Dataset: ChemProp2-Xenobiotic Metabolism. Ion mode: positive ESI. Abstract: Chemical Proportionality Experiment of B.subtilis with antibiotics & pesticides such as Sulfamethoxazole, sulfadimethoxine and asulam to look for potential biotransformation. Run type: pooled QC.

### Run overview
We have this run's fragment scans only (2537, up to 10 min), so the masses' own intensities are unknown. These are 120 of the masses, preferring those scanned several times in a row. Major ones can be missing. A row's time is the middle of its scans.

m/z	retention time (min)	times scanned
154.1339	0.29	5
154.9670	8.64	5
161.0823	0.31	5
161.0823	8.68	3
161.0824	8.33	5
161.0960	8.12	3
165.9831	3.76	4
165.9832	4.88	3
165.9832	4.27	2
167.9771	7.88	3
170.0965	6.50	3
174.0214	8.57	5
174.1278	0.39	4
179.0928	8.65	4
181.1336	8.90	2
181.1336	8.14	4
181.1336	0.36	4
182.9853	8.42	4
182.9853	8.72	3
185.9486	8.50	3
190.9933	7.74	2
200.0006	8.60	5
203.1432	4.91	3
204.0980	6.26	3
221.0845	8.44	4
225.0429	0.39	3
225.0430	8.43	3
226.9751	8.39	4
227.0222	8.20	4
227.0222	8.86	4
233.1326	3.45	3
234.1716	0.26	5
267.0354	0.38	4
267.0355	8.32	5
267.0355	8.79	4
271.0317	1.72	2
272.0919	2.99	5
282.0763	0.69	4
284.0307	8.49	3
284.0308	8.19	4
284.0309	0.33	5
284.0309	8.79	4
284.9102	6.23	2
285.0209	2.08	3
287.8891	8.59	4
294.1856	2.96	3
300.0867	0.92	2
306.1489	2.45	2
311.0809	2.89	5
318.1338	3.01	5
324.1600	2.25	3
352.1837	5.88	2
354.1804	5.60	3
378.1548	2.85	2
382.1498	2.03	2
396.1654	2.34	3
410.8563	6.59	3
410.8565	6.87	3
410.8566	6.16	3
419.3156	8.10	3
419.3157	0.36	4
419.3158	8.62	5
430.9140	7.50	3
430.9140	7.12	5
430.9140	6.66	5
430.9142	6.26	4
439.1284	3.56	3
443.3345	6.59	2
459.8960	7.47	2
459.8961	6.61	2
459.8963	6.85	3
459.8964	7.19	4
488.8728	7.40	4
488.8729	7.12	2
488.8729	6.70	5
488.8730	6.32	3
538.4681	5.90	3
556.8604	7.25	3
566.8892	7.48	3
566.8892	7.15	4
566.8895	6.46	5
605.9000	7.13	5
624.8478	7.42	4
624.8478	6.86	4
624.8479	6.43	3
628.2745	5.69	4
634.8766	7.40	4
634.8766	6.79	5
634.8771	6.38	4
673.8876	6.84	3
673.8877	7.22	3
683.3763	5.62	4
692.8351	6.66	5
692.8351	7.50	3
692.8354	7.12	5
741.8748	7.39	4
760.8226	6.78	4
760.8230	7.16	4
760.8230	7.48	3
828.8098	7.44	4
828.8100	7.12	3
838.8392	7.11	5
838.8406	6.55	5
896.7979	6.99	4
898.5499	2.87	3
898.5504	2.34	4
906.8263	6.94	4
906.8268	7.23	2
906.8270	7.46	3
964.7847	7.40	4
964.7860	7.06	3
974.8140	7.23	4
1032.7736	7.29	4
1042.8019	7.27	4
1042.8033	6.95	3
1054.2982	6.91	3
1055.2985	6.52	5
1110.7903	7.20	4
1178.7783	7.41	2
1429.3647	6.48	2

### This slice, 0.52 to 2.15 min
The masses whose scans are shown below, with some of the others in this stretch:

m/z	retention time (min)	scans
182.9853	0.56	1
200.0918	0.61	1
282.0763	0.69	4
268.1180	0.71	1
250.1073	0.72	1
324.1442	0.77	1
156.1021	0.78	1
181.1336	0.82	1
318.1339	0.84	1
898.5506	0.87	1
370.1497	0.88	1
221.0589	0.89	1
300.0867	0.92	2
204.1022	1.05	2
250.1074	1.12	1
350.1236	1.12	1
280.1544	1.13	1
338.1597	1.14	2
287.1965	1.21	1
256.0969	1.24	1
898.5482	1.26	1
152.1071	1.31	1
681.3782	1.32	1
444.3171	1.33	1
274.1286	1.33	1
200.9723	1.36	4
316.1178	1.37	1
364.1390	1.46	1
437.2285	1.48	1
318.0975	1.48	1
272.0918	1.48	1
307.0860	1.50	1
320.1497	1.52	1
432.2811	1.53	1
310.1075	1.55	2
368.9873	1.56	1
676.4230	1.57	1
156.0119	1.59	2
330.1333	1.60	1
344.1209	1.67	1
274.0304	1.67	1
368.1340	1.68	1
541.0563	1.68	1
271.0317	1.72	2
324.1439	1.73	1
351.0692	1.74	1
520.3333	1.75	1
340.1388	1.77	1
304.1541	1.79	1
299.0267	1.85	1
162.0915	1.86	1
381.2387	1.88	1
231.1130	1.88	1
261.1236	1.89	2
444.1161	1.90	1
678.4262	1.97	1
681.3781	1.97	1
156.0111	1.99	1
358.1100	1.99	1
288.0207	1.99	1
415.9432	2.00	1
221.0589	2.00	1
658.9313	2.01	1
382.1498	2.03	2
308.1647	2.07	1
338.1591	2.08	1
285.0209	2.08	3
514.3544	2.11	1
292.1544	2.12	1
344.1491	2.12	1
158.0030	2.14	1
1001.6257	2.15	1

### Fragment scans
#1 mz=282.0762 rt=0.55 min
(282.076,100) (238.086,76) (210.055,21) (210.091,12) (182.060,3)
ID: Ion C16H12NO4+, likely [M+H]+ of C16H11NO4; structure open. Estimated probability 0.81.
Peak assignments: 182.060: C12H8NO+ (loss of C4H4O3); 210.055: C13H8NO2+ (loss of C3H4O2); 210.091: C14H12NO+ (loss of C2O3); 238.086: C15H12NO2+ (loss of CO2); 282.076: precursor

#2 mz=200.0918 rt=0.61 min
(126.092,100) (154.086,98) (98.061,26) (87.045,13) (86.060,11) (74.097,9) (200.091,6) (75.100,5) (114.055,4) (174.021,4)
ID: Ion C9H14NO4+, likely [M+H]+ of C9H13NO4; structure open. Estimated probability 0.72.
Possible structures for C9H13NO4 [M+H]+ (probability): 4-(2,6-dioxopiperidin-1-yl)butanoic acid, O=C(O)CCCN1C(=O)CCCC1=O (0.12); something else (0.88)
Peak assignments: 86.060: C4H8NO+ (loss of C5H6O3); 87.045: C4H7O2+ (loss of C5H7NO2); 98.061: C5H8NO+ (loss of C4H6O3); 114.055: C5H8NO2+ (loss of C4H6O2); 126.092: C7H12NO+ (loss of C2H2O3); 154.086: C8H12NO2+ (loss of CH2O2); 200.091: precursor

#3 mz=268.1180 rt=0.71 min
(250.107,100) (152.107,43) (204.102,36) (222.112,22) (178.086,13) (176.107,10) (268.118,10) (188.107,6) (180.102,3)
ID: Ion C13H18NO5+, likely [M+H]+ of C13H17NO5; structure open. Estimated probability 0.89.
Peak assignments: 152.107: C9H14NO+ (loss of C4H4O4); 176.107: C11H14NO+ (loss of C2H4O4); 178.086: C10H12NO2+ (loss of C3H6O3); 188.107: C12H14NO+ (loss of CH4O4); 204.102: C12H14NO2+ (loss of CH2O2 + H2O); 222.112: C12H16NO3+ (loss of CH2O2); 250.107: C13H16NO4+ (loss of H2O); 268.118: precursor

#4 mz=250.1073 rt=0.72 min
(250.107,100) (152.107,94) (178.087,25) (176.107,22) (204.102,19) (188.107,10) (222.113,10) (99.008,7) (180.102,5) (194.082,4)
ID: Comes out with scan 3, and the two masses fit one molecule, C13H17NO5, as [M+H]+ there and [M+H-H2O]+ here. So this ion is probably C13H16NO4+.
Peak assignments: 99.008: C4H3O3+ (loss of C9H13NO); 152.107: C9H14NO+ (loss of C4H2O3); 176.107: C11H14NO+ (loss of C2H2O3); 178.087: C10H12NO2+ (loss of C3H4O2); 180.102: C10H14NO2+ (loss of C3H2O2); 188.107: C12H14NO+ (loss of CH2O3); 204.102: C12H14NO2+ (loss of CH2O2); 222.113: C12H16NO3+ (loss of CO); 250.107: precursor

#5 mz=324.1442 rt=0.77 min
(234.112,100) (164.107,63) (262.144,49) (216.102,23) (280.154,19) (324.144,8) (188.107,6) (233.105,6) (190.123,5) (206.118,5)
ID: Best ion formula, uncertain: C16H22NO6+. Estimated probability 0.63.
Peak assignments: 164.107: C10H14NO+ (loss of C6H8O5); 188.107: C12H14NO+ (loss of C4H8O5); 190.123: C12H16NO+ (loss of C4H6O5); 206.118: C12H16NO2+ (loss of C4H6O4); 216.102: C13H14NO2+ (loss of C3H8O4); 234.112: C13H16NO3+ (loss of C3H6O3); 262.144: C15H20NO3+ (loss of CH2O3); 280.154: C15H22NO4+ (loss of CO2); 324.144: precursor

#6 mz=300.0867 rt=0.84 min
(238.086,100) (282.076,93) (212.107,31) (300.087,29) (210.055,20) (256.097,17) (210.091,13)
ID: Ion C16H14NO5+, likely [M+H]+ of C16H13NO5; structure open. Estimated probability 0.90.
Peak assignments: 210.055: C13H8NO2+ (loss of C3H6O3); 210.091: C14H12NO+ (loss of C2H2O4); 212.107: C14H14NO+ (loss of C2O4); 238.086: C15H12NO2+ (loss of CH2O3); 256.097: C15H14NO3+ (loss of CO2); 282.076: C16H12NO4+ (loss of H2O); 300.087: precursor

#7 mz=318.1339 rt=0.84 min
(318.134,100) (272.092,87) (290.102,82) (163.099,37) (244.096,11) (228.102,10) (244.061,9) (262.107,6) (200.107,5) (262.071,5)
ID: Ion C17H20NO5+, likely [M+H]+ of C17H19NO5; structure open. Estimated probability 0.84.
Peak assignments: 163.099: C10H13NO+•; 200.107: C13H14NO+ (loss of C4H6O4); 228.102: C14H14NO2+ (loss of C3H6O3); 244.061: C13H10NO4+ (loss of C4H10O); 262.071: C13H12NO5+ (loss of C4H8); 262.107: C14H16NO4+ (loss of C3H4O); 272.092: C15H14NO4+ (loss of C2H6O); 290.102: C15H16NO5+ (loss of C2H4); 318.134: precursor

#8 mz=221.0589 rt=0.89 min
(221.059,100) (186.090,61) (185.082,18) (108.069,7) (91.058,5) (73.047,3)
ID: Ion C10H10ClN4+, likely [M+H]+ of C10H9ClN4; structure open. Estimated probability 0.75.
Possible structures for C10H9ClN4 [M+H]+ (probability): 4-N-(6-chloropyridazin-3-yl)benzene-1,4-diamine, Nc1ccc(Nc2ccc(Cl)nn2)cc1 (0.22); Nc1ccc(Nc2nccc(Cl)n2)cc1 (in silico) (0.03); something else (0.75)
Peak assignments: 108.069: C6H8N2+•; 185.082: C10H9N4+ (loss of HCl); 186.090: C10H10N4+•; 221.059: precursor

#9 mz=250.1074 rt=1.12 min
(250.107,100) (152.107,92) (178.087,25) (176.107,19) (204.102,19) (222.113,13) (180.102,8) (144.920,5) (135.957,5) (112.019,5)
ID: Ion formula C13H16NO4+; adduct and structure open. Estimated probability 0.99.
Peak assignments: 152.107: C9H14NO+ (loss of C4H2O3); 176.107: C11H14NO+ (loss of C2H2O3); 178.087: C10H12NO2+ (loss of C3H4O2); 180.102: C10H14NO2+ (loss of C3H2O2); 204.102: C12H14NO2+ (loss of CH2O2); 222.113: C12H16NO3+ (loss of CO); 250.107: precursor

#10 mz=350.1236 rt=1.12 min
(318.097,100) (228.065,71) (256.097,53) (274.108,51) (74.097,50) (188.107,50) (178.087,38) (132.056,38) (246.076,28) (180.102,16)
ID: Ion C17H20NO7+, likely [M+H]+ of C17H19NO7; structure open. Estimated probability 0.90.
Peak assignments: 74.097: C4H12N+; 178.087: C10H12NO2+ (loss of C7H8O5); 180.102: C10H14NO2+ (loss of C7H6O5); 188.107: C12H14NO+ (loss of C5H6O6); 228.065: C13H10NO3+ (loss of C4H10O4); 246.076: C13H12NO4+ (loss of C4H8O3); 256.097: C15H14NO3+ (loss of C2H6O4); 274.108: C15H16NO4+ (loss of C2H4O3); 318.097: C16H16NO6+ (loss of CH4O)

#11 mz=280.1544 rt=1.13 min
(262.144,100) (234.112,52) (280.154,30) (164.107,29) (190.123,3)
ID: Ion formula C15H22NO4+; adduct and structure open. Estimated probability 1.00.
Peak assignments: 164.107: C10H14NO+ (loss of C5H8O3); 234.112: C13H16NO3+ (loss of C2H6O); 262.144: C15H20NO3+ (loss of H2O); 280.154: precursor

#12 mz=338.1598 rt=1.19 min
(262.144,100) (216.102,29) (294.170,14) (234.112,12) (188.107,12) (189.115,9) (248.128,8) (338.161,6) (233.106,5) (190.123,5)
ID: Best ion formula, uncertain: C17H24NO6+. Estimated probability 0.85.
Peak assignments: 188.107: C12H14NO+ (loss of C5H10O5); 190.123: C12H16NO+ (loss of C5H8O5); 216.102: C13H14NO2+ (loss of C4H10O4); 234.112: C13H16NO3+ (loss of C4H8O3); 248.128: C14H18NO3+ (loss of C3H6O3); 262.144: C15H20NO3+ (loss of C2H4O3); 294.170: C16H24NO4+ (loss of CO2); 338.161: precursor

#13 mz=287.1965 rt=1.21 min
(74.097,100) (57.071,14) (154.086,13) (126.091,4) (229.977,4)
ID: Ion C14H27N2O4+, likely [M+H]+ of C14H26N2O4; structure open. Estimated probability 0.83. Class: Carboxylic acids and derivatives.
Peak assignments: 57.071: C4H9+; 74.097: C4H12N+; 126.091: C7H12NO+ (loss of C7H15NO3); 154.086: C8H12NO2+ (loss of C6H15NO2)

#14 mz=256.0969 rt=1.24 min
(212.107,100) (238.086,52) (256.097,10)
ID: Ion C15H14NO3+, likely [M+H]+ of C15H13NO3; structure open. Estimated probability 0.94.
Peak assignments: 212.107: C14H14NO+ (loss of CO2); 238.086: C15H12NO2+ (loss of H2O); 256.097: precursor

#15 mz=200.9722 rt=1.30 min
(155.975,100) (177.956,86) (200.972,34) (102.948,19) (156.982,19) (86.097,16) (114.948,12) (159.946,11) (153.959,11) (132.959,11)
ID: Likely inorganic or metal-containing ion. Estimated probability 0.80.

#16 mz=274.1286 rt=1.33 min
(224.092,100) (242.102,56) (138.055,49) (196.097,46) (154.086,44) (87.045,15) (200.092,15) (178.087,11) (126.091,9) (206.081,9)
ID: Ion C12H20NO6+, likely [M+H]+ of C12H19NO6; structure open. Estimated probability 0.87. Class: Carboxylic acids and derivatives.
Peak assignments: 87.045: C4H7O2+ (loss of C8H13NO4); 126.091: C7H12NO+ (loss of C5H8O5); 138.055: C7H8NO2+ (loss of C5H12O4); 154.086: C8H12NO2+ (loss of C4H8O4); 178.087: C10H12NO2+; 196.097: C10H14NO3+ (loss of C2H6O3); 200.092: C9H14NO4+ (loss of C3H6O2); 206.081: C11H12NO3+; 224.092: C11H14NO4+; 242.102: C11H16NO5+ (loss of CH4O)

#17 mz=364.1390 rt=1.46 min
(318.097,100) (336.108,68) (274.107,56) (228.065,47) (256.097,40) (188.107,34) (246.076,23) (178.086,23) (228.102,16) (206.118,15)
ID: Ion formula C18H22NO7+; adduct and structure open. Estimated probability 0.99.
Peak assignments: 178.086: C10H12NO2+ (loss of C8H10O5); 188.107: C12H14NO+ (loss of C6H8O6); 206.118: C12H16NO2+ (loss of C6H6O5); 228.065: C13H10NO3+ (loss of C5H12O4); 228.102: C14H14NO2+ (loss of C4H8O5); 246.076: C13H12NO4+ (loss of C5H10O3); 256.097: C15H14NO3+ (loss of C3H8O4); 274.107: C15H16NO4+ (loss of C3H6O3); 318.097: C16H16NO6+ (loss of C2H6O); 336.108: C16H18NO7+ (loss of C2H4)

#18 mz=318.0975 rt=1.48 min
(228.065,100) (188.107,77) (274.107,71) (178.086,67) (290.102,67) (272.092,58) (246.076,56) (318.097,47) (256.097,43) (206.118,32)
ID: Ion formula C16H16NO6+; adduct and structure open. Estimated probability 0.98.
Peak assignments: 178.086: C10H12NO2+ (loss of C6H4O4); 188.107: C12H14NO+ (loss of C4H2O5); 228.065: C13H10NO3+ (loss of C3H6O3); 246.076: C13H12NO4+ (loss of C3H4O2); 256.097: C15H14NO3+ (loss of CH2O3); 272.092: C15H14NO4+ (loss of CH2O2); 274.107: C15H16NO4+ (loss of CO2); 290.102: C15H16NO5+ (loss of CO); 318.097: precursor

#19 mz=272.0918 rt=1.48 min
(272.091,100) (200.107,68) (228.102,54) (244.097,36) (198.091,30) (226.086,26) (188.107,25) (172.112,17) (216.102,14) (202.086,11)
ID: Ion formula C15H14NO4+; adduct and structure open. Estimated probability 0.99.
Peak assignments: 172.112: C12H14N+ (loss of C3O4); 188.107: C12H14NO+ (loss of C3O3); 198.091: C13H12NO+ (loss of C2H2O3); 200.107: C13H14NO+ (loss of C2O3); 202.086: C12H12NO2+ (loss of C3H2O2); 216.102: C13H14NO2+ (loss of C2O2); 226.086: C14H12NO2+ (loss of CH2O2); 228.102: C14H14NO2+ (loss of CO2); 244.097: C14H14NO3+ (loss of CO); 272.091: precursor

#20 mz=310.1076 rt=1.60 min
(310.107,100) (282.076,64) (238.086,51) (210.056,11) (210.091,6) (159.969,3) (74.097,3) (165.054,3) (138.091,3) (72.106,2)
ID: Best ion formula, uncertain: C18H16NO4+. Estimated probability 0.58.
Peak assignments: 165.054: C9H9O3+ (loss of C9H7NO); 210.056: C13H8NO2+ (loss of C5H8O2); 210.091: C14H12NO+ (loss of C4H4O3); 238.086: C15H12NO2+ (loss of C3H4O2); 282.076: C16H12NO4+ (loss of C2H4); 310.107: precursor

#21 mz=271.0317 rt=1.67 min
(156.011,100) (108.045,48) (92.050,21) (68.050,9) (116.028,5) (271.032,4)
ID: [M+H]+, C9H10N4O2S2, Cc1nnc(NS(=O)(=O)c2ccc(N)cc2)s1, sulfamethizole [level 2]. Class: Benzenoids / Benzene and substituted derivatives.
Peak assignments: 68.050: C4H6N+; 92.050: C6H6N+ (loss of C3H5N3O2S2); 108.045: C6H6NO+ (loss of C3H5N3OS2); 116.028: C3H6N3S+ (loss of C6H5NO2S); 156.011: C6H6NO2S+ (loss of C3H5N3S); 271.032: precursor

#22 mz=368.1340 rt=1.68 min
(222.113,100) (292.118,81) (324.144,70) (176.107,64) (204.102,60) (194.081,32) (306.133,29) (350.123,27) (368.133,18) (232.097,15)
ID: Ion C17H22NO8+, likely [M+H]+ of C17H21NO8; structure open. Estimated probability 0.90.
Peak assignments: 176.107: C11H14NO+ (loss of C6H8O7); 194.081: C10H12NO3+ (loss of C7H10O5); 204.102: C12H14NO2+ (loss of C5H8O6); 222.113: C12H16NO3+ (loss of C5H6O5); 232.097: C13H14NO3+ (loss of C4H8O5); 292.118: C15H18NO5+ (loss of C2H4O3); 350.123: C17H20NO7+ (loss of H2O); 368.133: precursor

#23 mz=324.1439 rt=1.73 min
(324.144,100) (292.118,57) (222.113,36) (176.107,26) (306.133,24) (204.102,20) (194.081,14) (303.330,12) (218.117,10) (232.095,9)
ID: Ion formula C16H22NO6+; adduct and structure open. Estimated probability 1.00.
Peak assignments: 176.107: C11H14NO+ (loss of C5H8O5); 194.081: C10H12NO3+ (loss of C6H10O3); 204.102: C12H14NO2+ (loss of C4H8O4); 218.117: C13H16NO2+ (loss of C3H6O4); 222.113: C12H16NO3+ (loss of C4H6O3); 292.118: C15H18NO5+ (loss of CH4O); 306.133: C16H20NO5+ (loss of H2O); 324.144: precursor

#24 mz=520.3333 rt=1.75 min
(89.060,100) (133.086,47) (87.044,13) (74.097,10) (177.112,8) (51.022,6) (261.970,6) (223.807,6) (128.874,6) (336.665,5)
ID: undecaethylene glycol, OCCOCCOCCOCCOCCOCCOCCOCCOCCOCCOCCO; C22H46O12, [M+NH4]+. No standard was run. Estimated probability 0.93. Class: Organooxygen compounds.
Possible structures for C22H46O12 [M+NH4]+ (probability): undecaethylene glycol, OCCOCCOCCOCCOCCOCCOCCOCCOCCOCCOCCO (0.93); something else (0.07)
Peak assignments: 51.022: C4H3+; 87.044: C4H7O2+; 89.060: C4H9O2+; 133.086: C6H13O3+; 177.112: C8H17O4+

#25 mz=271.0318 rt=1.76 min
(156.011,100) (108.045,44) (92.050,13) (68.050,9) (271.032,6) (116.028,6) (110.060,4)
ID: sulfamethizole, C9H10N4O2S2, [M+H]+, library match (level 2). SMILES O=S(=O)(Nc1nnc(C)s1)c1ccc(N)cc1.
Peak assignments: 68.050: C4H6N+; 92.050: C6H6N+ (loss of C3H5N3O2S2); 108.045: C6H6NO+ (loss of C3H5N3OS2); 110.060: C6H8NO+ (loss of C3H3N3OS2); 116.028: C3H6N3S+ (loss of C6H5NO2S); 156.011: C6H6NO2S+ (loss of C3H5N3S); 271.032: precursor

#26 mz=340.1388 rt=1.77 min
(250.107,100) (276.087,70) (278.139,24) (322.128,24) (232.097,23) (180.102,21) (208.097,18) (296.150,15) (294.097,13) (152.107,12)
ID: Best ion formula, uncertain: C16H22NO7+. Estimated probability 0.65.
Peak assignments: 152.107: C9H14NO+ (loss of C7H8O6); 180.102: C10H14NO2+ (loss of C6H8O5); 208.097: C11H14NO3+ (loss of C5H8O4); 232.097: C13H14NO3+ (loss of C3H8O4); 250.107: C13H16NO4+ (loss of C3H6O3); 276.087: C14H14NO5+; 278.139: C15H20NO4+ (loss of CH2O3); 294.097: C14H16NO6+ (loss of C2H6O); 296.150: C15H22NO5+ (loss of CO2); 322.128: C16H20NO6+ (loss of H2O)

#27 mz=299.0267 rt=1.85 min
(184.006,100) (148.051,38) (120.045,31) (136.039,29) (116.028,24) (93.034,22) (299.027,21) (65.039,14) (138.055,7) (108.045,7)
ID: Level 3: related to the [M+H]+ ion of sulfamethizole, Cc1nnc(NS(=O)(=O)c2ccc(N)cc2)s1, with +CO (+27.9949 Da). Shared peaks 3, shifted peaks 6. Formula C10H10N4O3S2, [M+H]+. The formula is firmer than the structure.
Peak assignments: 65.039: C5H5+; 93.034: C6H5O+; 108.045: C6H6NO+ (loss of C4H5N3O2S2); 116.028: C3H6N3S+ (loss of C7H5NO3S); 120.045: C7H6NO+ (loss of C3H5N3O2S2); 136.039: C7H6NO2+ (loss of C3H5N3OS2); 138.055: C7H8NO2+ (loss of C3H3N3OS2); 148.051: C7H6N3O+ (loss of C3H5NO2S2); 184.006: C7H6NO3S+ (loss of C3H5N3S); 299.027: precursor

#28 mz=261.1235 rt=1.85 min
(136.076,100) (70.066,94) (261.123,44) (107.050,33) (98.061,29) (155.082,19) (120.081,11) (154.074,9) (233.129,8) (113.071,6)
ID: [M+H]+ of cyclo(tyrosyl-prolyl) (C14H16N2O3); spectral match. O=C1C(Cc2ccc(O)cc2)N=C(O)C2CCCN12.
Peak assignments: 70.066: C4H8N+ pyrrolinium (proline/pyrrolidine immonium); 98.061: C5H8NO+ (loss of C9H9NO2); 107.050: C7H7O+ hydroxybenzyl; 113.071: C5H9N2O+ (loss of C9H8O2); 136.076: C8H10NO+ tyrosine immonium; 155.082: C7H11N2O2+ (loss of C7H6O); 233.129: C13H17N2O2+ (loss of CO); 261.123: precursor

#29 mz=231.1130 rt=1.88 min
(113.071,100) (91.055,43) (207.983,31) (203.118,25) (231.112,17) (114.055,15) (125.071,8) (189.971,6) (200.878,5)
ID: Ion formula C13H15N2O2+; adduct and structure open. Estimated probability 0.98.
Peak assignments: 91.055: C7H7+ (loss of C6H8N2O2); 113.071: C5H9N2O+ (loss of C8H6O); 114.055: C5H8NO2+ (loss of C8H7N); 125.071: C6H9N2O+ (loss of C7H6O); 203.118: C12H15N2O+ (loss of CO); 231.112: precursor

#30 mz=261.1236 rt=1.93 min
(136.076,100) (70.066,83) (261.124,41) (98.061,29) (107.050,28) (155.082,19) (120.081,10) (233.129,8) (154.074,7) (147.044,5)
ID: C14H16N2O3, seen as [M+H]+. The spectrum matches cyclo(tyrosyl-prolyl), O=C1C(Cc2ccc(O)cc2)N=C(O)C2CCCN12 (MSI level 2). (Organic acids and derivatives / Carboxylic acids and derivatives).
Peak assignments: 70.066: C4H8N+ pyrrolinium (proline/pyrrolidine immonium); 98.061: C5H8NO+ (loss of C9H9NO2); 107.050: C7H7O+ hydroxybenzyl; 136.076: C8H10NO+ tyrosine immonium; 147.044: C9H7O2+ (loss of C5H10N2O); 155.082: C7H11N2O2+ (loss of C7H6O); 233.129: C13H17N2O2+ (loss of CO); 261.124: precursor

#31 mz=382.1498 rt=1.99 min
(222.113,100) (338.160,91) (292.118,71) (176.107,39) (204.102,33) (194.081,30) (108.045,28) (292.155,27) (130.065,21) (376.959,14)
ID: Ion C18H24NO8+, likely [M+H]+ of C18H23NO8; structure open. Estimated probability 0.94.
Peak assignments: 108.045: C6H6NO+; 130.065: C9H8N+; 176.107: C11H14NO+; 194.081: C10H12NO3+ (loss of C8H12O5); 204.102: C12H14NO2+ (loss of C6H10O6); 222.113: C12H16NO3+ (loss of C6H8O5); 292.118: C15H18NO5+ (loss of C3H6O3); 292.155: C16H22NO4+ (loss of C2H2O4); 338.160: C17H24NO6+ (loss of CO2)

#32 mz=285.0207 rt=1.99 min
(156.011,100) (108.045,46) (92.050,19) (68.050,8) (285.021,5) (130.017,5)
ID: Level 2: Sulfachloropyridazine | C10H9ClN4O2S | [M+H]+ | Nc1ccc(S(=O)(=O)Nc2ccc(Cl)nn2)cc1.
Peak assignments: 68.050: C4H6N+; 92.050: C6H6N+ (loss of C4H4ClN3O2S); 108.045: C6H6NO+ (loss of C4H4ClN3OS); 130.017: C4H5ClN3+ (loss of C6H5NO2S); 156.011: C6H6NO2S+ (loss of C4H4ClN3); 285.021: precursor

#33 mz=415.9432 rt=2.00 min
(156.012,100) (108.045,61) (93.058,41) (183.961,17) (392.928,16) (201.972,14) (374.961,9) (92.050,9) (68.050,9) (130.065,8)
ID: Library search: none. No confident formula. Low-mass fragments fit 130.065 C9H8N+, 108.045 C6H6NO+, 92.050 C6H6N+.

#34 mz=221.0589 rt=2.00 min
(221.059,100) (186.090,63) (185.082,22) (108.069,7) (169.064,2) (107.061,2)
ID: Ion C10H10ClN4+, likely [M+H]+ of C10H9ClN4; structure open. Estimated probability 0.98.
Possible structures for C10H9ClN4 [M+H]+ (probability): 4-N-(6-chloropyridazin-3-yl)benzene-1,4-diamine, Nc1ccc(Nc2ccc(Cl)nn2)cc1 (0.17); 4-N-(5-chloropyrimidin-2-yl)benzene-1,4-diamine, Nc1ccc(Nc2ncc(Cl)cn2)cc1 (0.04); Nc1ccc(Nc2nccc(Cl)n2)cc1 (in silico) (0.03); something else (0.76)
Peak assignments: 108.069: C6H8N2+•; 185.082: C10H9N4+ (loss of HCl); 186.090: C10H10N4+•; 221.059: precursor

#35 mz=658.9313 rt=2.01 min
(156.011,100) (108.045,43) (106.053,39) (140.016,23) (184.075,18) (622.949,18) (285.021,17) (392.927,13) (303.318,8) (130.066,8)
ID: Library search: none. No confident formula. Low-mass fragments fit 130.066 C9H8N+, 108.045 C6H6NO+.

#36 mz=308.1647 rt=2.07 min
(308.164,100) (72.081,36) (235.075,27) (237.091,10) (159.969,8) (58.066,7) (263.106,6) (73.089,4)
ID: Ion formula C20H22NO2+; adduct and structure open. Estimated probability 0.99.
Peak assignments: 58.066: C3H8N+; 72.081: C4H10N+; 235.075: C16H11O2+ (loss of C4H11N); 237.091: C16H13O2+ (loss of C4H9N); 308.164: precursor

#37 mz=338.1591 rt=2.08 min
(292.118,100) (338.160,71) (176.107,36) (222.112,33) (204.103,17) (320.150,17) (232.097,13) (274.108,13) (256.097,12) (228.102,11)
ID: Ion formula C17H24NO6+; adduct and structure open. Estimated probability 0.99.
Peak assignments: 176.107: C11H14NO+ (loss of C6H10O5); 204.103: C12H14NO2+ (loss of C5H10O4); 222.112: C12H16NO3+ (loss of C5H8O3); 228.102: C14H14NO2+; 232.097: C13H14NO3+ (loss of C4H10O3); 256.097: C15H14NO3+; 274.108: C15H16NO4+; 292.118: C15H18NO5+ (loss of C2H6O); 320.150: C17H22NO5+ (loss of H2O); 338.160: precursor

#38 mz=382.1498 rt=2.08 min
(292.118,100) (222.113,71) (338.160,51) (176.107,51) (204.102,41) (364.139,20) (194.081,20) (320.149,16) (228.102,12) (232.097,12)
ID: Ion C18H24NO8+, likely [M+H]+ of C18H23NO8; structure open. Estimated probability 0.85.
Peak assignments: 176.107: C11H14NO+; 194.081: C10H12NO3+ (loss of C8H12O5); 204.102: C12H14NO2+ (loss of C6H10O6); 222.113: C12H16NO3+ (loss of C6H8O5); 228.102: C14H14NO2+ (loss of C4H10O6); 232.097: C13H14NO3+ (loss of C5H10O5); 292.118: C15H18NO5+ (loss of C3H6O3); 320.149: C17H22NO5+ (loss of CH2O3); 338.160: C17H24NO6+ (loss of CO2); 364.139: C18H22NO7+ (loss of H2O)

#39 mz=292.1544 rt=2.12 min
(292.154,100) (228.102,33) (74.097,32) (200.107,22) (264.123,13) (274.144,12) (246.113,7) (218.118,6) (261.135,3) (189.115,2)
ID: Ion C16H22NO4+, likely [M+H]+ of C16H21NO4; structure open. Estimated probability 0.92.
Peak assignments: 74.097: C4H12N+; 200.107: C13H14NO+ (loss of C3H8O3); 218.118: C13H16NO2+ (loss of C3H6O2); 228.102: C14H14NO2+; 246.113: C14H16NO3+ (loss of C2H6O); 264.123: C14H18NO4+ (loss of C2H4); 274.144: C16H20NO3+ (loss of H2O); 292.154: precursor

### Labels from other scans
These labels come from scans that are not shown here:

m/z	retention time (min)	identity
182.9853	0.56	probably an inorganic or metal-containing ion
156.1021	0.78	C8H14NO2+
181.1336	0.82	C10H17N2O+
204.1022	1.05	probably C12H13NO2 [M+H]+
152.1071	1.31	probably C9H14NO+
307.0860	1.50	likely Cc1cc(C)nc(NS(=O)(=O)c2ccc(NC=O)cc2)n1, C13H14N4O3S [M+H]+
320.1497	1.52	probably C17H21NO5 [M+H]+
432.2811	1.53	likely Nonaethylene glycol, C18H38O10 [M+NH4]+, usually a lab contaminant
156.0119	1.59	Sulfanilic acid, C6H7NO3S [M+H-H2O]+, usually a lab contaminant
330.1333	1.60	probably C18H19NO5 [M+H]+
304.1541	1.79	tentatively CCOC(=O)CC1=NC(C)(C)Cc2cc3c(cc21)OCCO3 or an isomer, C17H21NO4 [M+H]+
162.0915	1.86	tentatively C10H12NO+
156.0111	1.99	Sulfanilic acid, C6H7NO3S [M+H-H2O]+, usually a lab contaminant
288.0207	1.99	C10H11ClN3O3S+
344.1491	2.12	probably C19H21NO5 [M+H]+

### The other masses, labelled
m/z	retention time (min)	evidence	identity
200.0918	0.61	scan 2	probably C9H13NO4 [M+H]+
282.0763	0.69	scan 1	probably C16H11NO4 [M+H]+
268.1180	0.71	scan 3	probably C13H17NO5 [M+H]+
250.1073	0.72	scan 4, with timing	probably [M+H-H2O]+ of the molecule that gives 268.1180 (C13H17NO5)
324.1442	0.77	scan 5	tentatively C16H22NO6+
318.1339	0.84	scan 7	probably C17H19NO5 [M+H]+
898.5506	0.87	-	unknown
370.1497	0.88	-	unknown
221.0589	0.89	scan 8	probably C10H9ClN4 [M+H]+
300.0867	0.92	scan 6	probably C16H13NO5 [M+H]+
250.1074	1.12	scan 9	C13H16NO4+
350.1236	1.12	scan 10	probably C17H19NO7 [M+H]+
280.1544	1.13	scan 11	C15H22NO4+
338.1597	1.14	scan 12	tentatively C17H24NO6+
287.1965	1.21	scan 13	probably C14H26N2O4 [M+H]+
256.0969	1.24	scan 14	probably C15H13NO3 [M+H]+
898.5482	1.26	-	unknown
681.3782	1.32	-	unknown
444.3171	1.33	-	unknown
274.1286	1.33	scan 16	probably C12H19NO6 [M+H]+
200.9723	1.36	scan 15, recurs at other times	probably an inorganic or metal-containing ion (perhaps background, or a peak's tail)
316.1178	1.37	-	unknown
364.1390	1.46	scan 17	C18H22NO7+
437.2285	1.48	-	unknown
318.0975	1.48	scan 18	C16H16NO6+
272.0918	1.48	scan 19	C15H14NO4+
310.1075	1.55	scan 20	tentatively C18H16NO4+
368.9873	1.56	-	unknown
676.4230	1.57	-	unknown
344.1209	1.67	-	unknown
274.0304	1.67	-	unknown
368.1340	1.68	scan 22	probably C17H21NO8 [M+H]+
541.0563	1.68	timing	probably [2M+H]+ of the molecule that gives 271.0317 (putatively sulfamethizole), often an added standard
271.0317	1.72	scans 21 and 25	putatively sulfamethizole, C9H10N4O2S2 [M+H]+, often an added standard
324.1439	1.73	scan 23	C16H22NO6+
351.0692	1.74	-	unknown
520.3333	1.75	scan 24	undecaethylene glycol, C22H46O12 [M+NH4]+, usually a lab contaminant
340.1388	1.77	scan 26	tentatively C16H22NO7+
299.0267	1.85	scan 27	probably C10H10N4O3S2 [M+H]+
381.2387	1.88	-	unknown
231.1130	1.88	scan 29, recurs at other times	C13H15N2O2+ (perhaps background, or a peak's tail)
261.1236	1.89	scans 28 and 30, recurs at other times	putatively cyclo(tyrosyl-prolyl), C14H16N2O3 [M+H]+ (perhaps background, or a peak's tail)
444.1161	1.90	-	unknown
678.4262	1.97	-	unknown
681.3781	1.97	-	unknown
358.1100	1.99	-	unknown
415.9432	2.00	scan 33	unknown
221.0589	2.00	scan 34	probably C10H9ClN4 [M+H]+
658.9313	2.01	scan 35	unknown
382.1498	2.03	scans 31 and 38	probably C18H23NO8 [M+H]+
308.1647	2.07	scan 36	C20H22NO2+
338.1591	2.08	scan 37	C17H24NO6+
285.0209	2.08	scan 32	putatively Sulfachloropyridazine, C10H9ClN4O2S [M+H]+, often an added standard
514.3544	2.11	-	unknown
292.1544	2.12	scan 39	probably C16H21NO4 [M+H]+
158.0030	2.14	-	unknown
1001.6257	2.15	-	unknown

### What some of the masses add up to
- At 0.71 min, 2 masses probably come from one molecule, C13H17NO5: 268.1180 [M+H]+ and 250.1073 [M+H-H2O]+.
- At 1.72 min, 2 masses probably come from one molecule, putatively sulfamethizole (C9H10N4O2S2), often an added standard: 271.0317 [M+H]+ and 541.0563 [2M+H]+.